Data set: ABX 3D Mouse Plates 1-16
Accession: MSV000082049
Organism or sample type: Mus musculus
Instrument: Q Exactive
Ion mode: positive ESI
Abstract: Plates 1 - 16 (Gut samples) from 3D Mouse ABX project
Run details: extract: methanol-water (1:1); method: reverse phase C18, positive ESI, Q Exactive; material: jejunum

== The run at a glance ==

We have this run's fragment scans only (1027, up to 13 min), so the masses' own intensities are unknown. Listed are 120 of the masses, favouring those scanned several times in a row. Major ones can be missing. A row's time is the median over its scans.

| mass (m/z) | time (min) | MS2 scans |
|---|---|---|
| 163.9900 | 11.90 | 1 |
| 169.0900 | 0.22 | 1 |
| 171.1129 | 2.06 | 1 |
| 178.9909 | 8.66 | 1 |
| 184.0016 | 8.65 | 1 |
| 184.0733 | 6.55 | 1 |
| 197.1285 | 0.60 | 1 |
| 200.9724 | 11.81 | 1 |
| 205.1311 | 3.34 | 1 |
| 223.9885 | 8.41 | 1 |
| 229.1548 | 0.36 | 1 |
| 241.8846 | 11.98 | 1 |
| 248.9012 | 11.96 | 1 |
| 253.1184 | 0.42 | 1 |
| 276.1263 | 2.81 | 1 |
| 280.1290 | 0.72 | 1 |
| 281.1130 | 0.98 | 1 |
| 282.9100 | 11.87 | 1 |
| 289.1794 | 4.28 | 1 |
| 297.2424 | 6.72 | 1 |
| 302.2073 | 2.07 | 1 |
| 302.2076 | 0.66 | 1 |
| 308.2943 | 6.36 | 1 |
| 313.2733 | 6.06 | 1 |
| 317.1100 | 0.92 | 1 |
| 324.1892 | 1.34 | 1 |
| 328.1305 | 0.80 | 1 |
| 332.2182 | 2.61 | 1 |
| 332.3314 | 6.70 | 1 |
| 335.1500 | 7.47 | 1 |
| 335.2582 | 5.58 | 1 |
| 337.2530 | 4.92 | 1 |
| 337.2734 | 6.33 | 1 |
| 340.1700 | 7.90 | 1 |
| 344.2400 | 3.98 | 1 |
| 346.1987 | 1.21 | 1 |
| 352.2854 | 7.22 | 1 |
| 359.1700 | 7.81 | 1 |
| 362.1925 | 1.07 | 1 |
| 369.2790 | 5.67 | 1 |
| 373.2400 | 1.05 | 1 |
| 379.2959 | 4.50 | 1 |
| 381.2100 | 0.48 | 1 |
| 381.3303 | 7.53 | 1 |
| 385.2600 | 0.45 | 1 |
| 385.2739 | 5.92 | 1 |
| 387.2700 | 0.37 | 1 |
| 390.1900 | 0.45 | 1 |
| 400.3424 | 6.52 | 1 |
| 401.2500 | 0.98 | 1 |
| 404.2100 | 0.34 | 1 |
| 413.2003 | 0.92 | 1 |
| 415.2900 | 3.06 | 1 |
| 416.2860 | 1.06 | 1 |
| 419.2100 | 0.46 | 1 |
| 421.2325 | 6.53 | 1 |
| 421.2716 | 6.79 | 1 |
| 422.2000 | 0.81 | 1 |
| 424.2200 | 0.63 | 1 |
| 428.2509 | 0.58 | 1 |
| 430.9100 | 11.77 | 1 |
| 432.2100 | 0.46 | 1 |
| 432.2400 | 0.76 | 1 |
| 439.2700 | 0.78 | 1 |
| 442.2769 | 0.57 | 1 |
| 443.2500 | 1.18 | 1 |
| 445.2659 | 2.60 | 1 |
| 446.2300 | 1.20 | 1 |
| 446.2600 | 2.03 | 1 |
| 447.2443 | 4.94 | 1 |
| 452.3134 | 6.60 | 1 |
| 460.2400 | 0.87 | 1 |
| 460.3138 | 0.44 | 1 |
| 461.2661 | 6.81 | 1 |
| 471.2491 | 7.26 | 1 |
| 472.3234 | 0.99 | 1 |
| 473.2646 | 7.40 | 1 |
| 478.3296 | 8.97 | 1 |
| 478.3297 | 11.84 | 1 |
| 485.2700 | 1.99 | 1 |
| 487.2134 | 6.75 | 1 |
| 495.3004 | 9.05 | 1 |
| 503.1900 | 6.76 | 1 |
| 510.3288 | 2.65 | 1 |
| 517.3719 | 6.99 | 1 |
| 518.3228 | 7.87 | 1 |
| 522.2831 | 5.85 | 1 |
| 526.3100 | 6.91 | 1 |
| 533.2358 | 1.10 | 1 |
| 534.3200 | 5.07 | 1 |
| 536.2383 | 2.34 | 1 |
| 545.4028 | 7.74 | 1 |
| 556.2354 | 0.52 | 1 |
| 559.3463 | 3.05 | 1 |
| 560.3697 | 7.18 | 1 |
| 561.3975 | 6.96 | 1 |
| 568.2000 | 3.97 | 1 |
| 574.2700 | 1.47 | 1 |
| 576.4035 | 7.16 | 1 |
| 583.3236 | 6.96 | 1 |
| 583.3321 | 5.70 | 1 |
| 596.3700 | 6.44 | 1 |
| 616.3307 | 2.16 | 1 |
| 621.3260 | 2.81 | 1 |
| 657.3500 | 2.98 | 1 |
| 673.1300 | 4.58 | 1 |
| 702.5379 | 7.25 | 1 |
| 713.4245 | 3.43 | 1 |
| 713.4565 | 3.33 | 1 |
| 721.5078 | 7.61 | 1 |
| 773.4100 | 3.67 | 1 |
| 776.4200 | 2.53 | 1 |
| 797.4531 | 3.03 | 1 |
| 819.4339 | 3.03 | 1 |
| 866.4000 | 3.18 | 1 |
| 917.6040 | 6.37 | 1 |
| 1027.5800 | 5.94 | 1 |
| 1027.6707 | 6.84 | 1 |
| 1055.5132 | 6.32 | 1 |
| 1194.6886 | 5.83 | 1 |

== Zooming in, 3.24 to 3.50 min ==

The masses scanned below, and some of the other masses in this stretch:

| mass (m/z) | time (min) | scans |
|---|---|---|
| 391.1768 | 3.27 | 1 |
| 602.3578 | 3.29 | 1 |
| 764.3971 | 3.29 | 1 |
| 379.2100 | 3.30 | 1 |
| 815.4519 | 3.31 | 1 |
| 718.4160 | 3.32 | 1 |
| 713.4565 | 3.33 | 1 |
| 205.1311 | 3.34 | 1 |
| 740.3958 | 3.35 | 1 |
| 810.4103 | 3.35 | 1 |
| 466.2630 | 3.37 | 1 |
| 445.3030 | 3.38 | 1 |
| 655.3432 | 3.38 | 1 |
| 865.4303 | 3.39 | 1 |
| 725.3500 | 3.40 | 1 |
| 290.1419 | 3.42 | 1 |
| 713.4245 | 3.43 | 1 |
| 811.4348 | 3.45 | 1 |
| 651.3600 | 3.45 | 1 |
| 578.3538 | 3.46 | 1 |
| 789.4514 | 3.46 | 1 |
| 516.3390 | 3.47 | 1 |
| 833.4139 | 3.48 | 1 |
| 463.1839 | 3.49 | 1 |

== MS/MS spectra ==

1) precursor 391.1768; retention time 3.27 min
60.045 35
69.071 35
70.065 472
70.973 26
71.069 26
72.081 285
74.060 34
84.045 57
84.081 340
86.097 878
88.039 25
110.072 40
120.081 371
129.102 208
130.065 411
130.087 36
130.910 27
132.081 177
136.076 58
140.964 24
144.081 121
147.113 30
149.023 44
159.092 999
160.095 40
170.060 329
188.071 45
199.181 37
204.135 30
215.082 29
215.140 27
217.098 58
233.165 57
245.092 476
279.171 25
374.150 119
Level 3: C22H22N4O3 | [M+H]+ | H-trp-trp-oh or isomer | NC(Cc1c[nH]c2ccccc12)C(=O)NC(Cc1c[nH]c2ccccc12)C(=O)O.
Peak formulas, by exact mass:
374.150: C22H20N3O3+ (NH3 lost)
245.092: C13H13N2O3+
217.098: C12H13N2O2+
215.082: C12H11N2O2+
188.071: C11H10NO2+
170.060: C11H8NO+
159.092: C10H11N2+
149.023: C8H5O3+
144.081: C10H10N+
132.081: C9H10N+
130.087: C6H12NO2+
130.065: C9H8N+
120.081: C8H10N+
86.097: C5H12N+
84.081: C5H10N+
72.081: C4H10N+
70.065: C4H8N+

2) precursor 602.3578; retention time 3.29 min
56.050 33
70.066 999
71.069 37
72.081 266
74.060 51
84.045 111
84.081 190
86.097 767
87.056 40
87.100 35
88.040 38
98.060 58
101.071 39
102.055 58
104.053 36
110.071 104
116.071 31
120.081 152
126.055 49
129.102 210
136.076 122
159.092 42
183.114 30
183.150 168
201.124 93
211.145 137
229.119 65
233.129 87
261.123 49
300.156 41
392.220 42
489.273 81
Likely formula C31H47N5O7 ([M+H]+, ion C31H48N5O7+). Estimated probability 0.93.
Peak formulas, by exact mass:
489.273: C25H37N4O6+
392.220: C20H30N3O5+
300.156: C13H22N3O5+
261.123: C14H17N2O3+
233.129: C13H17N2O2+
229.119: C10H17N2O4+
211.145: C11H19N2O2+
201.124: C9H17N2O3+
183.150: C10H19N2O+
159.092: C10H11N2+
136.076: C8H10NO+
126.055: C6H8NO2+
120.081: C8H10N+
110.071: C5H8N3+
102.055: C4H8NO2+
98.060: C5H8NO+
87.056: C3H7N2O+
86.097: C5H12N+
84.081: C5H10N+
84.045: C4H6NO+
74.060: C3H8NO+
72.081: C4H10N+
70.066: C4H8N+

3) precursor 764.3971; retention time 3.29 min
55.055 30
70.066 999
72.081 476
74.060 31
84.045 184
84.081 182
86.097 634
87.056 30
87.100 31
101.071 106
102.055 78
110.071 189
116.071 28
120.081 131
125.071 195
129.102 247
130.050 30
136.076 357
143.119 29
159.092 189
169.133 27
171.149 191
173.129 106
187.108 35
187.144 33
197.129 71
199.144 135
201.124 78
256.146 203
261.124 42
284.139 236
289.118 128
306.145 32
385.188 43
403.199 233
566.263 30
[M+H]+ of C39H53N7O9; probably CC(C)C(N)C(=O)NC(C(=O)NC(Cc1ccc(O)cc1)C(=O)N1CCCC1C(=O)NC(Cc1c[nH]c2ccccc12)C(=O)NC(C(=O)O)C(C)O)C(C)C or a near isomer. Estimated probability 0.74. Likely class: Polypeptides.
Peak formulas, by exact mass:
403.199: C20H27N4O5+
385.188: C20H25N4O4+
289.118: C15H17N2O4+
284.139: C16H18N3O2+
261.124: C14H17N2O3+
256.146: C17H20O2+•
201.124: C9H17N2O3+
199.144: C10H19N2O2+
197.129: C10H17N2O2+
173.129: C8H17N2O2+
171.149: C9H19N2O+
159.092: C10H11N2+
136.076: C8H10NO+
125.071: C6H9N2O+
120.081: C8H10N+
110.071: C5H8N3+
102.055: C4H8NO2+
101.071: C4H9N2O+
86.097: C5H12N+
84.081: C5H10N+
84.045: C4H6NO+
72.081: C4H10N+
70.066: C4H8N+

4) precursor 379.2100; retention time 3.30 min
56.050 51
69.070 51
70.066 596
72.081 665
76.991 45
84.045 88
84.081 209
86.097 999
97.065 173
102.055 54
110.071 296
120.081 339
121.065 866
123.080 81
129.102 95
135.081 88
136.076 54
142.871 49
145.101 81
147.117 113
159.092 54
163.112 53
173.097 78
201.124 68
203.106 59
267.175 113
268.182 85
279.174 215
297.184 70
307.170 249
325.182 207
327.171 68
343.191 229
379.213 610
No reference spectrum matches. No confident formula. Small ions: 163.112 C11H15O+, 159.092 C10H11N2+, 147.117 C11H15+, 145.101 C11H13+, 136.076 C8H10NO+, 135.081 C9H11O+, 121.065 C8H9O+, 120.081 C8H10N+, 110.071 C5H8N3+, 102.055 C4H8NO2+, 97.065 C6H9O+, 86.097 C5H12N+, 84.081 C5H10N+, 84.045 C4H6NO+, 72.081 C4H10N+, 70.066 C4H8N+, 69.070 C5H9+, 56.050 C3H6N+. Commonly read as 120.081 (phenylalanine immonium), 110.071 (histidine immonium), 86.097 (leucine or isoleucine immonium), though other structures fit.

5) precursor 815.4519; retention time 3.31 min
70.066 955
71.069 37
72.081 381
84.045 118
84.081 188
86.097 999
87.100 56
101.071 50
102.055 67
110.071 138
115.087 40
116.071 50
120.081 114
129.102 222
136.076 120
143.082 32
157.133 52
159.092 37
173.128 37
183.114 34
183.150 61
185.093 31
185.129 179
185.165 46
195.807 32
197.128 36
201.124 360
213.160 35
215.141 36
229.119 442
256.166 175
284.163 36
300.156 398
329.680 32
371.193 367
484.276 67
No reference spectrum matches. No confident formula. Small ions: 136.076 C8H10NO+, 120.081 C8H10N+, 116.071 C5H10NO2+, 110.071 C5H8N3+, 102.055 C4H8NO2+, 101.071 C4H9N2O+, 86.097 C5H12N+, 84.081 C5H10N+, 84.045 C4H6NO+, 72.081 C4H10N+, 70.066 C4H8N+. Commonly read as 86.097 (leucine or isoleucine immonium), 84.081 (lysine or pipecolate immonium), 70.066 (proline immonium), though other structures fit.

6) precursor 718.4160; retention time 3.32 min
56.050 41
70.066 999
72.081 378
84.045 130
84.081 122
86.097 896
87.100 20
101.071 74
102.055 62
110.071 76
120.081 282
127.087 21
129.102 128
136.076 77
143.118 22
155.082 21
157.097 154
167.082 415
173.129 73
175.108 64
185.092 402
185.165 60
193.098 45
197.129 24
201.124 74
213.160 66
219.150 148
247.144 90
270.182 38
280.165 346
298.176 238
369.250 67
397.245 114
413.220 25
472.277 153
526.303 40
Likely formula C35H55N7O9 ([M+H]+, ion C35H56N7O9+). Estimated probability 0.74.
Peak formulas, by exact mass:
472.277: C21H38N5O7+
298.176: C14H24N3O4+
280.165: C14H22N3O3+
247.144: C14H19N2O2+
219.150: C13H19N2O+
213.160: C11H21N2O2+
201.124: C9H17N2O3+
193.098: C10H13N2O2+
185.165: C10H21N2O+
185.092: C8H13N2O3+
175.108: C7H15N2O3+
173.129: C8H17N2O2+
167.082: C8H11N2O2+
157.097: C7H13N2O2+
136.076: C8H10NO+
120.081: C8H10N+
110.071: C5H8N3+
102.055: C4H8NO2+
101.071: C4H9N2O+
86.097: C5H12N+
84.081: C5H10N+
84.045: C4H6NO+
72.081: C4H10N+
70.066: C4H8N+
56.050: C3H6N+

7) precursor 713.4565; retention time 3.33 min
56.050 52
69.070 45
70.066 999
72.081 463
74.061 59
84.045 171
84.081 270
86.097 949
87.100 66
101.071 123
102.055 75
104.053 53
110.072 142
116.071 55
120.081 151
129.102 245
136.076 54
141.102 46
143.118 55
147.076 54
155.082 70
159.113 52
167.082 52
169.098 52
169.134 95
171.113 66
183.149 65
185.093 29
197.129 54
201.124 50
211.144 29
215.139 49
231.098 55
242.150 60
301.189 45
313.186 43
Ion formula probably C33H61N8O9+. Estimated probability 0.69.
Peak formulas, by exact mass:
242.150: C11H20N3O3+
215.139: C10H19N2O3+
201.124: C9H17N2O3+
197.129: C10H17N2O2+
183.149: C10H19N2O+
171.113: C8H15N2O2+
169.134: C9H17N2O+
169.098: C8H13N2O2+
167.082: C8H11N2O2+
159.113: C7H15N2O2+
155.082: C7H11N2O2+
147.076: C5H11N2O3+
143.118: C7H15N2O+
141.102: C7H13N2O+
136.076: C8H10NO+
120.081: C8H10N+
116.071: C5H10NO2+
110.072: C5H8N3+
102.055: C4H8NO2+
101.071: C4H9N2O+
86.097: C5H12N+
84.081: C5H10N+
84.045: C4H6NO+
74.061: C3H8NO+
72.081: C4H10N+
70.066: C4H8N+
69.070: C5H9+
56.050: C3H6N+

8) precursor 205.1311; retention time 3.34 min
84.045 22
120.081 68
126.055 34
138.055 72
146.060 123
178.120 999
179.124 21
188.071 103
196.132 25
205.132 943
Composition C10H18N2NaO+; not identified further. Estimated probability 0.94.
Peak formulas, by exact mass:
205.132: C10H18N2NaO+ (precursor)
178.120: C9H17NNaO+ (HCN lost)
120.081: C8H10N+

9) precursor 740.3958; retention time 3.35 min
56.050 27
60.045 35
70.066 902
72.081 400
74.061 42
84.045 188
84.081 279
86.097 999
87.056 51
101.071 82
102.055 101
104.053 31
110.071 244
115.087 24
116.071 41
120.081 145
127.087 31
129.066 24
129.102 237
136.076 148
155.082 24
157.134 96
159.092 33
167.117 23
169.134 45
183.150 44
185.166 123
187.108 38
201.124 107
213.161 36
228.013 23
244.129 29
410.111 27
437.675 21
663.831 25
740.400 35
Appears at about the same time as scan 6, and together they fit one molecule, C35H55N7O9, as [M+H]+ there and [M+Na]+ here. The ion is then C35H55N7NaO9+.
Peak formulas, by exact mass:
740.400: C35H55N7NaO9+ (precursor)
201.124: C9H17N2O3+
185.166: C10H21N2O+
183.150: C10H19N2O+
169.134: C9H17N2O+
157.134: C8H17N2O+
136.076: C8H10NO+
120.081: C8H10N+
116.071: C5H10NO2+
110.071: C5H8N3+
102.055: C4H8NO2+
101.071: C4H9N2O+
87.056: C3H7N2O+
86.097: C5H12N+
84.081: C5H10N+
84.045: C4H6NO+
74.061: C3H8NO+
72.081: C4H10N+
70.066: C4H8N+

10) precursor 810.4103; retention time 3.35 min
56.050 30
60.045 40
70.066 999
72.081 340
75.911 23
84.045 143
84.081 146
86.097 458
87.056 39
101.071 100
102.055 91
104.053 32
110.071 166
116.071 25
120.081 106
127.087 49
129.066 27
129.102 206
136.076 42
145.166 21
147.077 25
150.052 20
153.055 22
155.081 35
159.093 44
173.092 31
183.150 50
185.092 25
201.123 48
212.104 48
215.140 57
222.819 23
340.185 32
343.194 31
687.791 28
Ion formula probably C37H57N9NaO10+. This ion alone may not settle the call. Estimated probability 0.72.
Peak formulas, by exact mass:
215.140: C10H19N2O3+
201.123: C9H17N2O3+
183.150: C10H19N2O+
136.076: C8H10NO+
127.087: C6H11N2O+
120.081: C8H10N+
110.071: C5H8N3+
102.055: C4H8NO2+
101.071: C4H9N2O+
86.097: C5H12N+
84.081: C5H10N+
84.045: C4H6NO+
72.081: C4H10N+
70.066: C4H8N+

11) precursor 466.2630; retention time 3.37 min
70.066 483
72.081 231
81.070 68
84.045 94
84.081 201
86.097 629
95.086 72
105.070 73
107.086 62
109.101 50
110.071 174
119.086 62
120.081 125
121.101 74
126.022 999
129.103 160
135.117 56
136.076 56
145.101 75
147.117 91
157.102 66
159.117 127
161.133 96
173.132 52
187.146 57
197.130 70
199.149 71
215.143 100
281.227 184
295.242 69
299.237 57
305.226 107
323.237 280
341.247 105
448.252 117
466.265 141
Composition C25H40NO5S+; not identified further. Estimated probability 0.99. Likely class: Steroids and steroid derivatives.
Peak formulas, by exact mass:
466.265: C25H40NO5S+ (precursor)
448.252: C25H38NO4S+ (H2O lost)
341.247: C23H33O2+
323.237: C23H31O+
305.226: C23H29+
299.237: C21H31O+
295.242: C22H31+
281.227: C21H29+
215.143: C15H19O+
199.149: C15H19+
173.132: C13H17+
161.133: C12H17+
159.117: C12H15+
157.102: C12H13+
147.117: C11H15+
145.101: C11H13+
136.076: C8H10NO+
135.117: C10H15+
126.022: C2H8NO3S+
121.101: C9H13+
120.081: C8H10N+
119.086: C9H11+
109.101: C8H13+
107.086: C8H11+
105.070: C8H9+
95.086: C7H11+
86.097: C5H12N+
84.081: C5H10N+
84.045: C4H6NO+
81.070: C6H9+
72.081: C4H10N+
70.066: C4H8N+

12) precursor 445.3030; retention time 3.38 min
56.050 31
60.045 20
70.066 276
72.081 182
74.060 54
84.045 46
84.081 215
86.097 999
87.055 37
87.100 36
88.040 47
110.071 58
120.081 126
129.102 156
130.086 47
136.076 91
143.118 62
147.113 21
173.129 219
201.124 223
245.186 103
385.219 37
Likely formula C21H40N4O6 ([M+H]+, ion C21H41N4O6+). Estimated probability 0.91.
Peak formulas, by exact mass:
245.186: C12H25N2O3+
201.124: C9H17N2O3+
173.129: C8H17N2O2+
143.118: C7H15N2O+
136.076: C8H10NO+
130.086: C6H12NO2+
120.081: C8H10N+
110.071: C5H8N3+
88.040: C3H6NO2+
86.097: C5H12N+
84.081: C5H10N+
84.045: C4H6NO+
74.060: C3H8NO+
72.081: C4H10N+
70.066: C4H8N+

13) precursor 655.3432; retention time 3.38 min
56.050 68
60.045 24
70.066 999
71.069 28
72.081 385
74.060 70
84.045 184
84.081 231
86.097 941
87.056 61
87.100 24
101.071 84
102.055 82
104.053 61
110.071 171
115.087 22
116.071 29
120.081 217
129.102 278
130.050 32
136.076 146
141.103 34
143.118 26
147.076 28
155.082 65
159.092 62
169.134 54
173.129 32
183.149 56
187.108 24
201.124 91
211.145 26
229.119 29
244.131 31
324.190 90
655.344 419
Likely formula C31H48N6O8 ([M+Na]+, ion C31H48N6NaO8+). This ion alone may not settle the call. Estimated probability 0.81.
Peak formulas, by exact mass:
655.344: C31H48N6NaO8+ (precursor)
324.190: C14H27N3NaO4+
201.124: C9H17N2O3+
183.149: C10H19N2O+
169.134: C9H17N2O+
159.092: C10H11N2+
155.082: C7H11N2O2+
136.076: C8H10NO+
120.081: C8H10N+
110.071: C5H8N3+
102.055: C4H8NO2+
101.071: C4H9N2O+
87.056: C3H7N2O+
86.097: C5H12N+
84.081: C5H10N+
84.045: C4H6NO+
74.060: C3H8NO+
72.081: C4H10N+
70.066: C4H8N+
56.050: C3H6N+

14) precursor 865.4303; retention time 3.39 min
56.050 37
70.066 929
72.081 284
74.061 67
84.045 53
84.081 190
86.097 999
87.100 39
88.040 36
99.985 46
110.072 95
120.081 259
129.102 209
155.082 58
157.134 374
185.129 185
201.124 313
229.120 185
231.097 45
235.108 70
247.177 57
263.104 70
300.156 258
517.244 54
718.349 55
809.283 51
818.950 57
Ion formula probably C39H61N8O14+. Estimated probability 0.65.
Peak formulas, by exact mass:
517.244: C28H37O9+
247.177: C10H23N4O3+
235.108: C12H15N2O3+
231.097: C9H15N2O5+
229.120: C11H13N6+
201.124: C9H17N2O3+
185.129: C9H17N2O2+
157.134: C8H17N2O+
155.082: C7H11N2O2+
120.081: C8H10N+
110.072: C5H8N3+
86.097: C5H12N+
84.081: C5H10N+
84.045: C4H6NO+
74.061: C3H8NO+
72.081: C4H10N+
70.066: C4H8N+

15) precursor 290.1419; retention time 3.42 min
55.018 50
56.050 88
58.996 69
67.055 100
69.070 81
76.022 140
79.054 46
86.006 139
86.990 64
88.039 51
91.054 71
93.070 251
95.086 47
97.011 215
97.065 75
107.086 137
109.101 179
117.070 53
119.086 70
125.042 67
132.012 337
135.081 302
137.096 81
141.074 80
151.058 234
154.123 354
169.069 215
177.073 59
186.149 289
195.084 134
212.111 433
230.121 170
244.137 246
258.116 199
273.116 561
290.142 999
Likely formula C13H23NO4S ([M+H]+, ion C13H24NO4S+). Estimated probability 0.99.
Peak formulas, by exact mass:
290.142: C13H24NO4S+ (precursor)
273.116: C13H21O4S+ (NH3 lost)
258.116: C12H20NO3S+ (CH4O lost)
244.137: C12H22NO2S+ (CH2O2 lost)
230.121: C11H20NO2S+ (C2H4O2 lost)
212.111: C11H18NOS+ (C2H6O3 lost)
195.084: C11H15OS+
186.149: C10H20NO2+
177.073: C11H13S+
169.069: C9H13OS+
154.123: C9H16NO+
151.058: C9H11S+
141.074: C8H13S+
137.096: C9H13O+
135.081: C9H11O+
132.012: C4H6NO2S+
125.042: C7H9S+
119.086: C9H11+
117.070: C9H9+
109.101: C8H13+
107.086: C8H11+
97.065: C6H9O+
97.011: C5H5S+
95.086: C7H11+
93.070: C7H9+
91.054: C7H7+
88.039: C3H6NO2+
86.990: C3H3OS+
86.006: C3H4NS+
79.054: C6H7+
76.022: C2H6NS+
69.070: C5H9+
67.055: C5H7+
58.996: C2H3S+
56.050: C3H6N+
55.018: C3H3O+
Structure candidates for C13H23NO4S [M+H]+, most likely first:
COC(=O)CCCCCCCC1NC(C(=O)O)CS1 (in silico) (0.19)
none of these (0.81)

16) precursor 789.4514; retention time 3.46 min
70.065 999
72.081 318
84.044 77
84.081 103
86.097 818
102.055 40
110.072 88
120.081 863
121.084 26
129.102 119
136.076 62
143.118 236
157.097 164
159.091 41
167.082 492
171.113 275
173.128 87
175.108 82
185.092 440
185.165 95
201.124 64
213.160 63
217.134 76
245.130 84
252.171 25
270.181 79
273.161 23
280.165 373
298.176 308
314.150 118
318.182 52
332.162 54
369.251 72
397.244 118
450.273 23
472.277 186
Likely formula C38H60N8O10 ([M+H]+, ion C38H61N8O10+). Estimated probability 0.95. Likely class: Polypeptides.
Peak formulas, by exact mass:
472.277: C21H38N5O7+
318.182: C17H24N3O3+
314.150: C17H20N3O3+
298.176: C14H24N3O4+
280.165: C14H22N3O3+
270.181: C13H24N3O3+
245.130: C14H17N2O2+
217.134: C13H17N2O+
213.160: C11H21N2O2+
201.124: C9H17N2O3+
185.165: C10H21N2O+
185.092: C8H13N2O3+
175.108: C7H15N2O3+
173.128: C8H17N2O2+
171.113: C8H15N2O2+
167.082: C8H11N2O2+
159.091: C10H11N2+
157.097: C7H13N2O2+
143.118: C7H15N2O+
136.076: C8H10NO+
120.081: C8H10N+
110.072: C5H8N3+
102.055: C4H8NO2+
86.097: C5H12N+
84.081: C5H10N+
84.044: C4H6NO+
72.081: C4H10N+
70.065: C4H8N+

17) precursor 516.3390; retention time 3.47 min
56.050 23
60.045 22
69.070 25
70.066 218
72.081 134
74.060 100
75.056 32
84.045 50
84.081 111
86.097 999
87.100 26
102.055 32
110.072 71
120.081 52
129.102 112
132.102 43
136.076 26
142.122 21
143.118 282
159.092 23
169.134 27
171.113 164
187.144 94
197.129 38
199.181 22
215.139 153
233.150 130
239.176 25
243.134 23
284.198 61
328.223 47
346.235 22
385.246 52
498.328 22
Likely formula C24H45N5O7 ([M+H]+, ion C24H46N5O7+). Estimated probability 0.98. Likely class: Carboxylic acids and derivatives.
Peak formulas, by exact mass:
328.223: C16H30N3O4+
284.198: C14H26N3O3+
233.150: C10H21N2O4+
215.139: C10H19N2O3+
187.144: C9H19N2O2+
171.113: C8H15N2O2+
143.118: C7H15N2O+
132.102: C6H14NO2+
120.081: C8H10N+
110.072: C5H8N3+
86.097: C5H12N+
84.081: C5H10N+
84.045: C4H6NO+
74.060: C3H8NO+
72.081: C4H10N+
70.066: C4H8N+

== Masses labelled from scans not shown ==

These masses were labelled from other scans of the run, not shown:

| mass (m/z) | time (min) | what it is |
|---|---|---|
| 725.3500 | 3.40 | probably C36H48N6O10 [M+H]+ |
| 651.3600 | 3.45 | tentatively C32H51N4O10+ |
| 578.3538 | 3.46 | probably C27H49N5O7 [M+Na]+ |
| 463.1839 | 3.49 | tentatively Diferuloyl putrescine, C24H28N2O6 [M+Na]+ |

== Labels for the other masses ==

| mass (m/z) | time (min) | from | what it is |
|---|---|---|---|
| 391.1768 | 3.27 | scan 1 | tentatively H-trp-trp-oh or an isomer, C22H22N4O3 [M+H]+ |
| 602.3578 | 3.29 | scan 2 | probably C31H47N5O7 [M+H]+ |
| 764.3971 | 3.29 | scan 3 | likely CC(C)C(N)C(=O)NC(C(=O)NC(Cc1ccc(O)cc1)C(=O)N1CCCC1C(=O)NC(Cc1c[nH]c2ccccc12)C(=O)NC(C(=O)O)C(C)O)C(C)C or an isomer, C39H53N7O9 [M+H]+ |
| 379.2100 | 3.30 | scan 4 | not assigned |
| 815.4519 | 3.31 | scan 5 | not assigned |
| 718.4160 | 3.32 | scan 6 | probably C35H55N7O9 [M+H]+ |
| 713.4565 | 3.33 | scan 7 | tentatively C33H61N8O9+ |
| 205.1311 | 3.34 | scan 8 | C10H18N2NaO+ |
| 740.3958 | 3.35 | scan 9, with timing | probably [M+Na]+ of the molecule that gives 718.4160 (C35H55N7O9) |
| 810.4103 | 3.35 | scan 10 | tentatively C37H57N9NaO10+ |
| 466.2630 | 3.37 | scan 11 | C25H40NO5S+ |
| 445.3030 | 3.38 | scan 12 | probably C21H40N4O6 [M+H]+ |
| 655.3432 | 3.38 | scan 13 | probably C31H48N6O8 [M+Na]+ |
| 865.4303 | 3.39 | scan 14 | tentatively C39H61N8O14+ |
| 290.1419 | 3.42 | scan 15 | probably C13H23NO4S [M+H]+ |
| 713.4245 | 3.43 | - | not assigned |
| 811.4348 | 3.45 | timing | probably [M+Na]+ of the molecule that gives 789.4514 (C38H60N8O10) |
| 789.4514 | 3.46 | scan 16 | probably C38H60N8O10 [M+H]+ |
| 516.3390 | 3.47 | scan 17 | probably C24H45N5O7 [M+H]+ |
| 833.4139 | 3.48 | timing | probably [M+2Na-H]+ of the molecule that gives 789.4514 (C38H60N8O10) |

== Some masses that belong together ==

- At 3.32 min, 2 masses probably come from one molecule, C35H55N7O9: 718.4160 [M+H]+ and 740.3958 [M+Na]+.
- At 3.46 min, 3 masses probably come from one molecule, C38H60N8O10: 789.4514 [M+H]+, 811.4348 [M+Na]+ and 833.4139 [M+2Na-H]+.